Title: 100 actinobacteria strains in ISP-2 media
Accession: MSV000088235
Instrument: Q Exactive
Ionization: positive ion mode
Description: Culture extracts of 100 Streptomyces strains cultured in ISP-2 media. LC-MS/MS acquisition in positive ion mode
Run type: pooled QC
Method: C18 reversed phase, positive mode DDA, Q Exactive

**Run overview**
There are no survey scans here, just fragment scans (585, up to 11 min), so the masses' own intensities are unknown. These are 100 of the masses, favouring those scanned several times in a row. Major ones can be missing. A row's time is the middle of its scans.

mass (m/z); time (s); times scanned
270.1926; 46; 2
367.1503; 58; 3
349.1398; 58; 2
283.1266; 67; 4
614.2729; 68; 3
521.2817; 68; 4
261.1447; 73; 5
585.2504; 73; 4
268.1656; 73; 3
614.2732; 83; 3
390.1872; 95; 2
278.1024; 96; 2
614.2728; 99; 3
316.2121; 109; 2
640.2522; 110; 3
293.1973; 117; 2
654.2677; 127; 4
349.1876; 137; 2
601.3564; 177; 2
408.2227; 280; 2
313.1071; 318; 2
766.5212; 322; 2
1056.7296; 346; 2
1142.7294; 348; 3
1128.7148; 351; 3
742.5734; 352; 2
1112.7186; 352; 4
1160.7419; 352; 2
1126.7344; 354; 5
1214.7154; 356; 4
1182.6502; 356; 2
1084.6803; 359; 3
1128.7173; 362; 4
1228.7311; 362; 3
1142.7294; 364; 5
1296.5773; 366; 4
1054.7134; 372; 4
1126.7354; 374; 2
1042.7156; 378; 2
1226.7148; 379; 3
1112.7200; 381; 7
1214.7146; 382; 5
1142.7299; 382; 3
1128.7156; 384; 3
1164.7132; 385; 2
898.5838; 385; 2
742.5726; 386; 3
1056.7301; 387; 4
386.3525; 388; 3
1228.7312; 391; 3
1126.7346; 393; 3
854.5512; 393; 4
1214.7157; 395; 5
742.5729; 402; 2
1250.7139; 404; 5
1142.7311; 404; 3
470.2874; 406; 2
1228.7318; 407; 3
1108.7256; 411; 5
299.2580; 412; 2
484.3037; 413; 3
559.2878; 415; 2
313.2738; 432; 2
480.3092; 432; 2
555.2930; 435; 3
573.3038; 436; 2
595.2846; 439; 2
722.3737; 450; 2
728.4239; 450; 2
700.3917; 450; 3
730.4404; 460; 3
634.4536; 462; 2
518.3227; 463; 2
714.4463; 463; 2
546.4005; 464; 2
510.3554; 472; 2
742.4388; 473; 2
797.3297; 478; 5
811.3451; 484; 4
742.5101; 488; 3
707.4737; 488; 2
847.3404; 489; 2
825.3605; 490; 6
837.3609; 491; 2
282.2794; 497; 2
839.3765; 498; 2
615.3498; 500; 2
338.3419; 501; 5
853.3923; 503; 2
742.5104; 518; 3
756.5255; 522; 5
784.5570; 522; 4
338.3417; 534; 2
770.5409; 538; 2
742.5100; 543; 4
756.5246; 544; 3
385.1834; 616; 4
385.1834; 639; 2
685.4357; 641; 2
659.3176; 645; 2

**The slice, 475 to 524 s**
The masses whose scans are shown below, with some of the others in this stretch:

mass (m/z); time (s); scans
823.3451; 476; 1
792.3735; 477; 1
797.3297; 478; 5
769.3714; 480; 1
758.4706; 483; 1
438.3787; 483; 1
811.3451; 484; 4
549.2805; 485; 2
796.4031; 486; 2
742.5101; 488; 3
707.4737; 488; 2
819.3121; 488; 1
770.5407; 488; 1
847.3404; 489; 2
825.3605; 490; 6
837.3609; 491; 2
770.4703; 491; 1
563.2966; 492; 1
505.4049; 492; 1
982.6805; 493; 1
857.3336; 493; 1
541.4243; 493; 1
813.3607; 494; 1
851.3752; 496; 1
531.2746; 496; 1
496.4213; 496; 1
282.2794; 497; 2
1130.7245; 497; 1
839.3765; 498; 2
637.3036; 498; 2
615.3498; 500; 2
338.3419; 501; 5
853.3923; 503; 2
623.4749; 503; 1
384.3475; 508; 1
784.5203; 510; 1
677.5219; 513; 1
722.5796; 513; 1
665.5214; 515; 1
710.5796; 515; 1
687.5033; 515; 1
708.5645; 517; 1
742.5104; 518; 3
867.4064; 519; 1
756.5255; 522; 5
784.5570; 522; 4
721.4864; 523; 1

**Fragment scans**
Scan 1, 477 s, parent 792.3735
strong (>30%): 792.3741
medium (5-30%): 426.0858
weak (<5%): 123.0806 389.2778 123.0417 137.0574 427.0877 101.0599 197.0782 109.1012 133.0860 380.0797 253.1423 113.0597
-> By mass alone: 133.0860 C6H13O3+, 123.0806 C8H11O+, 113.0597 C6H9O2+, 109.1012 C8H13+, 101.0599 C5H9O2+.

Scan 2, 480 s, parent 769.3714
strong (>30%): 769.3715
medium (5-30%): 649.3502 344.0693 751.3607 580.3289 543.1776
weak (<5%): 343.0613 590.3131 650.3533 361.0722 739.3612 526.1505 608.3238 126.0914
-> Losses from the precursor: H2O to 751.3607, CH2O to 739.3612. By mass alone: 126.0914 C7H12NO+.

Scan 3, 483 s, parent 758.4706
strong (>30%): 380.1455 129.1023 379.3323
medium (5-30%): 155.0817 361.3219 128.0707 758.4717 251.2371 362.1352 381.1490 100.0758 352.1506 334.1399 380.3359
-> Ion C40H64N5O9+, likely [M+H]+ of C40H63N5O9; structure open.
Assigned peaks:
  100.0758: C5H10NO+
  128.0707: C6H10NO2+
  129.1023: C6H13N2O+
  155.0817: C7H11N2O2+
  251.2371: C17H31O+
  334.1399: C16H20N3O5+
  352.1506: C16H22N3O6+
  361.3219: C23H41N2O+
  362.1352: C17H20N3O6+
  379.3323: C23H43N2O2+
  380.1455: C17H22N3O7+
  758.4717: C40H64N5O9+ (precursor)

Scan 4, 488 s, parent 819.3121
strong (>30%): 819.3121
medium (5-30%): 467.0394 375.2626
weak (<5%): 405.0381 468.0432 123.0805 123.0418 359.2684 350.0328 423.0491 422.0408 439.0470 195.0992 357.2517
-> By mass alone: 123.0805 C8H11O+.

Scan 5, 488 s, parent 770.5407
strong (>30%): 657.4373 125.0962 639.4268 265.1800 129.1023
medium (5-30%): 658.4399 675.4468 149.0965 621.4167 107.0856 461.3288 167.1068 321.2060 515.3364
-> Ion C42H76NO11+, likely [M+NH4]+ of C42H72O11; structure open.
Assigned peaks:
  107.0856: C8H11+
  125.0962: C8H13O+
  149.0965: C10H13O+
  167.1068: C10H15O2+
  265.1800: C16H25O3+
  321.2060: C19H29O4+
  639.4268: C39H59O7+
  657.4373: C39H61O8+
  675.4468: C39H63O9+

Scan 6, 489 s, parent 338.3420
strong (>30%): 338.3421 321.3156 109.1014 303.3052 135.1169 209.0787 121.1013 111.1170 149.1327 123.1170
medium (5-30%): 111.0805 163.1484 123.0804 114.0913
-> A weak lead: FA 22:1 amide, C22H43NO, [M+H]+.
Assigned peaks:
  109.1014: C8H13+
  111.0805: C7H11O+
  111.1170: C8H15+
  114.0913: C6H12NO+
  121.1013: C9H13+
  123.0804: C8H11O+
  123.1170: C9H15+
  135.1169: C10H15+
  149.1327: C11H17+
  163.1484: C12H19+
  303.3052: C22H39+ (loss of H2O + NH3)
  321.3156: C22H41O+ (loss of NH3)
  338.3421: C22H44NO+ (precursor)

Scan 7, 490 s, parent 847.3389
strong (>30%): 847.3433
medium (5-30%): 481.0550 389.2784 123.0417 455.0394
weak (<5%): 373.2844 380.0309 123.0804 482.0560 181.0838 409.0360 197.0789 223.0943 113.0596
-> By mass alone: 123.0804 C8H11O+, 113.0596 C6H9O2+.

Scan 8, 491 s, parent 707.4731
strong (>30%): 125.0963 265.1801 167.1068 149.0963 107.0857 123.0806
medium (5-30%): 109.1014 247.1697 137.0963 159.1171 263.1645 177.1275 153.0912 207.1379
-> Ion formula C40H67O10+; adduct and structure open.
Assigned peaks:
  107.0857: C8H11+
  109.1014: C8H13+
  123.0806: C8H11O+
  125.0963: C8H13O+
  137.0963: C9H13O+
  149.0963: C10H13O+
  153.0912: C9H13O2+
  159.1171: C12H15+
  167.1068: C10H15O2+
  177.1275: C12H17O+
  207.1379: C13H19O2+
  247.1697: C16H23O2+
  263.1645: C16H23O3+
  265.1801: C16H25O3+
Possible structures (probability):
  Nigericin, COC1CC(CC2CCC(C)C(C(C)C(=O)O)O2)OC2(OC(C)(C3CCC(C)(C4OC(C5OC(O)(CO)C(C)CC5C)CC4C)O3)CC2C)C1C as [M+H-H2O]+, p=0.20
  COC1CC(CC2CCC(C)C(C(C)C(=O)O)O2)OC2(OC(C)(C3CCC(C)(C4OC(C5OC(C=O)C(C)CC5C)CC4C)O3)CC2C)C1C as [M+H]+, p=0.08
  Abierixin, COC1CC(CC(O)CCC(C)C=C(C)C(=O)O)OC2(OC(C)(C3CCC(C)(C4OC(C5OC(O)(CO)C(C)CC5C)CC4C)O3)CC2C)C1C as [M+H-H2O]+, p=0.06
  not listed, p=0.66

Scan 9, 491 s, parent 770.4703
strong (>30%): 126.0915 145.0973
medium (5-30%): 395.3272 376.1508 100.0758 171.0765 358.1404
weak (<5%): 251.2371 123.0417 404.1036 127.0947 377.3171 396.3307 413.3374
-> Ion formula probably C41H64N5O9+.
Assigned peaks:
  100.0758: C5H10NO+
  126.0915: C7H12NO+
  145.0973: C6H13N2O2+
  171.0765: C7H11N2O3+
  251.2371: C17H31O+
  358.1404: C18H20N3O5+
  376.1508: C18H22N3O6+
  395.3272: C23H43N2O3+
  404.1036: C25H14N3O3+

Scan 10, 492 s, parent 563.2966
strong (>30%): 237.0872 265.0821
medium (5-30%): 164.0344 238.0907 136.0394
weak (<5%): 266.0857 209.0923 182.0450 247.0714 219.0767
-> [M+H]+ of C29H42N2O9; a weak lead is CCCCCCCC1C(=O)OC(C)C(NC(=O)c2cccc(NC=O)c2O)C(=O)OC(C)C1OC(=O)CC(C)C or something close to it. Class: Benzene and substituted derivatives.
Assigned peaks:
  136.0394: C7H6NO2+
  164.0344: C8H6NO3+
  237.0872: C11H13N2O4+
  265.0821: C12H13N2O5+
Possible structures for C29H42N2O9 [M+H]+ (probability):
  CCCCCCCC1C(=O)OC(C)C(NC(=O)c2cccc(NC=O)c2O)C(=O)OC(C)C1OC(=O)CC(C)C, p=0.19
  not listed, p=0.81

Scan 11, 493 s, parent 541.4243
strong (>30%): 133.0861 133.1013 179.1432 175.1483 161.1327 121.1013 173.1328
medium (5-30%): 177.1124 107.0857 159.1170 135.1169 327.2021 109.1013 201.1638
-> Ion formula probably C35H57O4+.
Assigned peaks:
  107.0857: C8H11+
  109.1013: C8H13+
  121.1013: C9H13+
  133.1013: C10H13+
  135.1169: C10H15+
  159.1170: C12H15+
  161.1327: C12H17+
  173.1328: C13H17+
  175.1483: C13H19+
  179.1432: C12H19O+
  201.1638: C15H21+

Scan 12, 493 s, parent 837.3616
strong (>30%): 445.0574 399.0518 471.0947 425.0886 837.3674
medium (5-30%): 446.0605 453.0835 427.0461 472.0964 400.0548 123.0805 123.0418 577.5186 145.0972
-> By mass alone: 145.0972 C6H13N2O2+, 123.0805 C8H11O+.

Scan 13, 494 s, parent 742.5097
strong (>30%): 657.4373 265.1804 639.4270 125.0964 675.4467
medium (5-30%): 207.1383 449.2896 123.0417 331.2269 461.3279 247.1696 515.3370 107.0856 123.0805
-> Tentatively Nigericin, COC1CC(CC2CCC(C)C(C(C)C(=O)O)O2)OC2(OC(C)(C3CCC(C)(C4OC(C5OC(O)(CO)C(C)CC5C)CC4C)O3)CC2C)C1C (C40H68O11, [M+NH4]+).
Assigned peaks:
  107.0856: C8H11+
  123.0805: C8H11O+
  125.0964: C8H13O+
  207.1383: C13H19O2+
  247.1696: C16H23O2+
  265.1804: C16H25O3+
  331.2269: C21H31O3+
  449.2896: C26H41O6+
  461.3279: C28H45O5+
  639.4270: C39H59O7+
  657.4373: C39H61O8+
  675.4467: C39H63O9+
Possible structures for C40H68O11 [M+NH4]+ (probability):
  Nigericin, COC1CC(CC2CCC(C)C(C(C)C(=O)O)O2)OC2(OC(C)(C3CCC(C)(C4OC(C5OC(O)(CO)C(C)CC5C)CC4C)O3)CC2C)C1C, p=0.51
  Abierixin, COC1CC(CC(O)CCC(C)C=C(C)C(=O)O)OC2(OC(C)(C3CCC(C)(C4OC(C5OC(O)(CO)C(C)CC5C)CC4C)O3)CC2C)C1C, p=0.14
  not listed, p=0.35

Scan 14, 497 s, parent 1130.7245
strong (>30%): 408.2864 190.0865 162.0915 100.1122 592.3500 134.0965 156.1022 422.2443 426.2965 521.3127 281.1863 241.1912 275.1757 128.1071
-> By mass alone: 156.1022 C8H14NO2+, 134.0965 C9H12N+, 128.1071 C7H14NO+, 100.1122 C6H14N+.

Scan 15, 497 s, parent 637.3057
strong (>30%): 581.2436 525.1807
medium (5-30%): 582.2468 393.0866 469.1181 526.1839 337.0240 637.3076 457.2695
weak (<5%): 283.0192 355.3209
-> Ion formula probably C33H51O8P2+.
Assigned peaks:
  337.0240: C11H15O8P2+
  393.0866: C15H23O8P2+
  469.1181: C21H27O8P2+
  525.1807: C25H35O8P2+
  581.2436: C29H43O8P2+ (loss of C4H8)
  637.3076: C33H51O8P2+ (precursor)
Possible structures for C33H50O8P2 [M+H]+ (probability):
  CC(C)(C)c1ccc(OP2(=O)OCC3(CO2)COP(=O)(Oc2ccc(C(C)(C)C)cc2C(C)(C)C)OC3)c(C(C)(C)C)c1, p=0.47
  not listed, p=0.53

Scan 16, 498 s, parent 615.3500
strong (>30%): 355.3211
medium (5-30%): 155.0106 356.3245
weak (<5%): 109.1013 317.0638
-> A weak lead: LPI 19:0, C28H55O12P, [M+H]+.
Assigned peaks:
  155.0106: C3H8O5P+
  355.3211: C22H43O3+

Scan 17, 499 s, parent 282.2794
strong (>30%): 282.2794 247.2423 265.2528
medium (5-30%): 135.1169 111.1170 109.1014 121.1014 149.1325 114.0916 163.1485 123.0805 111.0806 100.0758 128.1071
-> A weak lead: FA 18:1 amide, C18H35NO, [M+H]+.
Assigned peaks:
  100.0758: C5H10NO+
  109.1014: C8H13+
  111.0806: C7H11O+
  111.1170: C8H15+
  114.0916: C6H12NO+
  121.1014: C9H13+
  123.0805: C8H11O+
  128.1071: C7H14NO+
  135.1169: C10H15+
  149.1325: C11H17+
  247.2423: C18H31+ (loss of H2O + NH3)
  265.2528: C18H33O+ (loss of NH3)
  282.2794: C18H36NO+ (precursor)

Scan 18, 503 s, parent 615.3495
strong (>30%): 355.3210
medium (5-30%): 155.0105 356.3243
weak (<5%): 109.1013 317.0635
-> A weak lead: LPI 19:0, C28H55O12P, [M+H]+.
Assigned peaks:
  155.0105: C3H8O5P+
  355.3210: C22H43O3+

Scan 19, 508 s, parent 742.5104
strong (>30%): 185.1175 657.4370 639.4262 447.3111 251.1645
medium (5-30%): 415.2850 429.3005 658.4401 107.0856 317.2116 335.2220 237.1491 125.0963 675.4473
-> [M+NH4]+ of C40H68O11; probably Nigericin, COC1CC(CC2CCC(C)C(C(C)C(=O)O)O2)OC2(OC(C)(C3CCC(C)(C4OC(C5OC(O)(CO)C(C)CC5C)CC4C)O3)CC2C)C1C or a near isomer.
Assigned peaks:
  107.0856: C8H11+
  125.0963: C8H13O+
  185.1175: C10H17O3+
  237.1491: C14H21O3+
  251.1645: C15H23O3+
  317.2116: C20H29O3+
  335.2220: C20H31O4+
  447.3111: C27H43O5+
  639.4262: C39H59O7+
  657.4370: C39H61O8+
  675.4473: C39H63O9+
Possible structures for C40H68O11 [M+NH4]+ (probability):
  Nigericin, COC1CC(CC2CCC(C)C(C(C)C(=O)O)O2)OC2(OC(C)(C3CCC(C)(C4OC(C5OC(O)(CO)C(C)CC5C)CC4C)O3)CC2C)C1C, p=0.25
  Abierixin, COC1CC(CC(O)CCC(C)C=C(C)C(=O)O)OC2(OC(C)(C3CCC(C)(C4OC(C5OC(O)(CO)C(C)CC5C)CC4C)O3)CC2C)C1C, p=0.10
  COC(=O)C(C)C1OC(CC2CC(O)C(C)C3(O2)OC(C)(C2CCC(C)(C4OC(C5OC(O)(CO)C(C)CC5C)CC4C)O2)CC3C)CCC1C (in silico), p=0.04
  not listed, p=0.61

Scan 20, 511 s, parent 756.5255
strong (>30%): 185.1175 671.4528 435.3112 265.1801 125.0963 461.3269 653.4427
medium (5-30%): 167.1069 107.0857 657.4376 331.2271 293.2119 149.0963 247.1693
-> Ion C41H74NO11+, likely [M+NH4]+ of C41H70O11; structure open.
Assigned peaks:
  107.0857: C8H11+
  125.0963: C8H13O+
  149.0963: C10H13O+
  167.1069: C10H15O2+
  185.1175: C10H17O3+
  247.1693: C16H23O2+
  265.1801: C16H25O3+
  293.2119: C18H29O3+
  331.2271: C21H31O3+
  435.3112: C26H43O5+
  461.3269: C28H45O5+
  653.4427: C40H61O7+
  657.4376: C39H61O8+
  671.4528: C40H63O8+
Possible structures for C41H70O11 [M+NH4]+ (probability):
  COC(=O)C(C)C1OC(CC2CC(OC)C(C)C3(O2)OC(C)(C2CCC(C)(C4OC(C5OC(O)(CO)C(C)CC5C)CC4C)O2)CC3C)CCC1C (in silico), p=0.06
  COC1CC(CC2CCC(C)C(C(C)C(=O)O)O2)OC2(OC(C)(C3CCC(C)(C4OC(C5OC(CO)(OC)C(C)CC5C)CC4C)O3)CC2C)C1C, p=0.05
  COCC1(O)OC(C2CC(C)C(C3(C)CCC(C4(C)CC(C)C5(OC(CC6CCC(C)C(C(C)C(=O)O)O6)CC(OC)C5C)O4)O3)O2)C(C)CC1C, p=0.04
  not listed, p=0.85

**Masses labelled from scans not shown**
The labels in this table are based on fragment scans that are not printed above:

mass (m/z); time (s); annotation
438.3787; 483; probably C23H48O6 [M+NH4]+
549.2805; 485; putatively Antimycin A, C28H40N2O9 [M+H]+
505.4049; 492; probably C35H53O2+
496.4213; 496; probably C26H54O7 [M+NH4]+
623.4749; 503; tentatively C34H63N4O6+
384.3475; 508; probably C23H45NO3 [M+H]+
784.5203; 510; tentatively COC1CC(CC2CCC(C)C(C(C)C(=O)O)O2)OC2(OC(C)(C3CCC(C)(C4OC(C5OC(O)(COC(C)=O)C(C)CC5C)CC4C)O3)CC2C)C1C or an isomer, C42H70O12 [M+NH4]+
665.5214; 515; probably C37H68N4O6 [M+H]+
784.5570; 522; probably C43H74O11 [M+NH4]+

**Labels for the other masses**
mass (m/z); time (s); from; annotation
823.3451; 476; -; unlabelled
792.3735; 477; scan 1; unlabelled
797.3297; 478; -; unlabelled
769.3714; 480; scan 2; unlabelled
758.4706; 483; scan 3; probably C40H63N5O9 [M+H]+
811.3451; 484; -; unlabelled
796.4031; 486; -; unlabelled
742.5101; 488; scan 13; tentatively Nigericin, C40H68O11 [M+NH4]+
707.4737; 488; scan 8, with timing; probably [M+H-H2O]+ of the molecule that gives 742.5101 (tentatively Nigericin)
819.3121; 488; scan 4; unlabelled
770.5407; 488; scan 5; probably C42H72O11 [M+NH4]+
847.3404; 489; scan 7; unlabelled
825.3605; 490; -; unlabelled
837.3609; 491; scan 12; unlabelled
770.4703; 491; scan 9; tentatively C41H64N5O9+
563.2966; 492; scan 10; tentatively CCCCCCCC1C(=O)OC(C)C(NC(=O)c2cccc(NC=O)c2O)C(=O)OC(C)C1OC(=O)CC(C)C or an isomer, C29H42N2O9 [M+H]+
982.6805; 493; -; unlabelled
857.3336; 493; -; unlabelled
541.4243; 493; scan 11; tentatively C35H57O4+
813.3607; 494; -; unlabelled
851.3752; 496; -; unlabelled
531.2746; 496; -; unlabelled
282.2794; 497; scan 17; tentatively FA 18:1 amide, C18H35NO [M+H]+, usually a lab contaminant
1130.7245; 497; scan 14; unlabelled
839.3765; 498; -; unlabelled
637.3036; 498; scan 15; tentatively C33H51O8P2+
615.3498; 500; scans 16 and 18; tentatively LPI 19:0, C28H55O12P [M+H]+
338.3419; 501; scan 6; tentatively FA 22:1 amide, C22H43NO [M+H]+, usually a lab contaminant
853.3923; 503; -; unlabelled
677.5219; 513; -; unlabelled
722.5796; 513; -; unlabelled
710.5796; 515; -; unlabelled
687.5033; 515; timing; probably [M+Na]+ of the molecule that gives 665.5214 (C37H68N4O6)
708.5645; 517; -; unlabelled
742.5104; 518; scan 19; likely Nigericin or an isomer, C40H68O11 [M+NH4]+
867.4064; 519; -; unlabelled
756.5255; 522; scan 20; probably C41H70O11 [M+NH4]+
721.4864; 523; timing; probably [M+H-H2O]+ of the molecule that gives 756.5255 (C41H70O11)

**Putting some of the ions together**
- At 488 s, 2 masses probably come from one molecule, tentatively Nigericin (C40H68O11): 742.5101 [M+NH4]+ and 707.4737 [M+H-H2O]+.
- At 515 s, 2 masses probably come from one molecule, C37H68N4O6: 665.5214 [M+H]+ and 687.5033 [M+Na]+.
- At 522 s, 2 masses probably come from one molecule, C41H70O11: 756.5255 [M+NH4]+ and 721.4864 [M+H-H2O]+.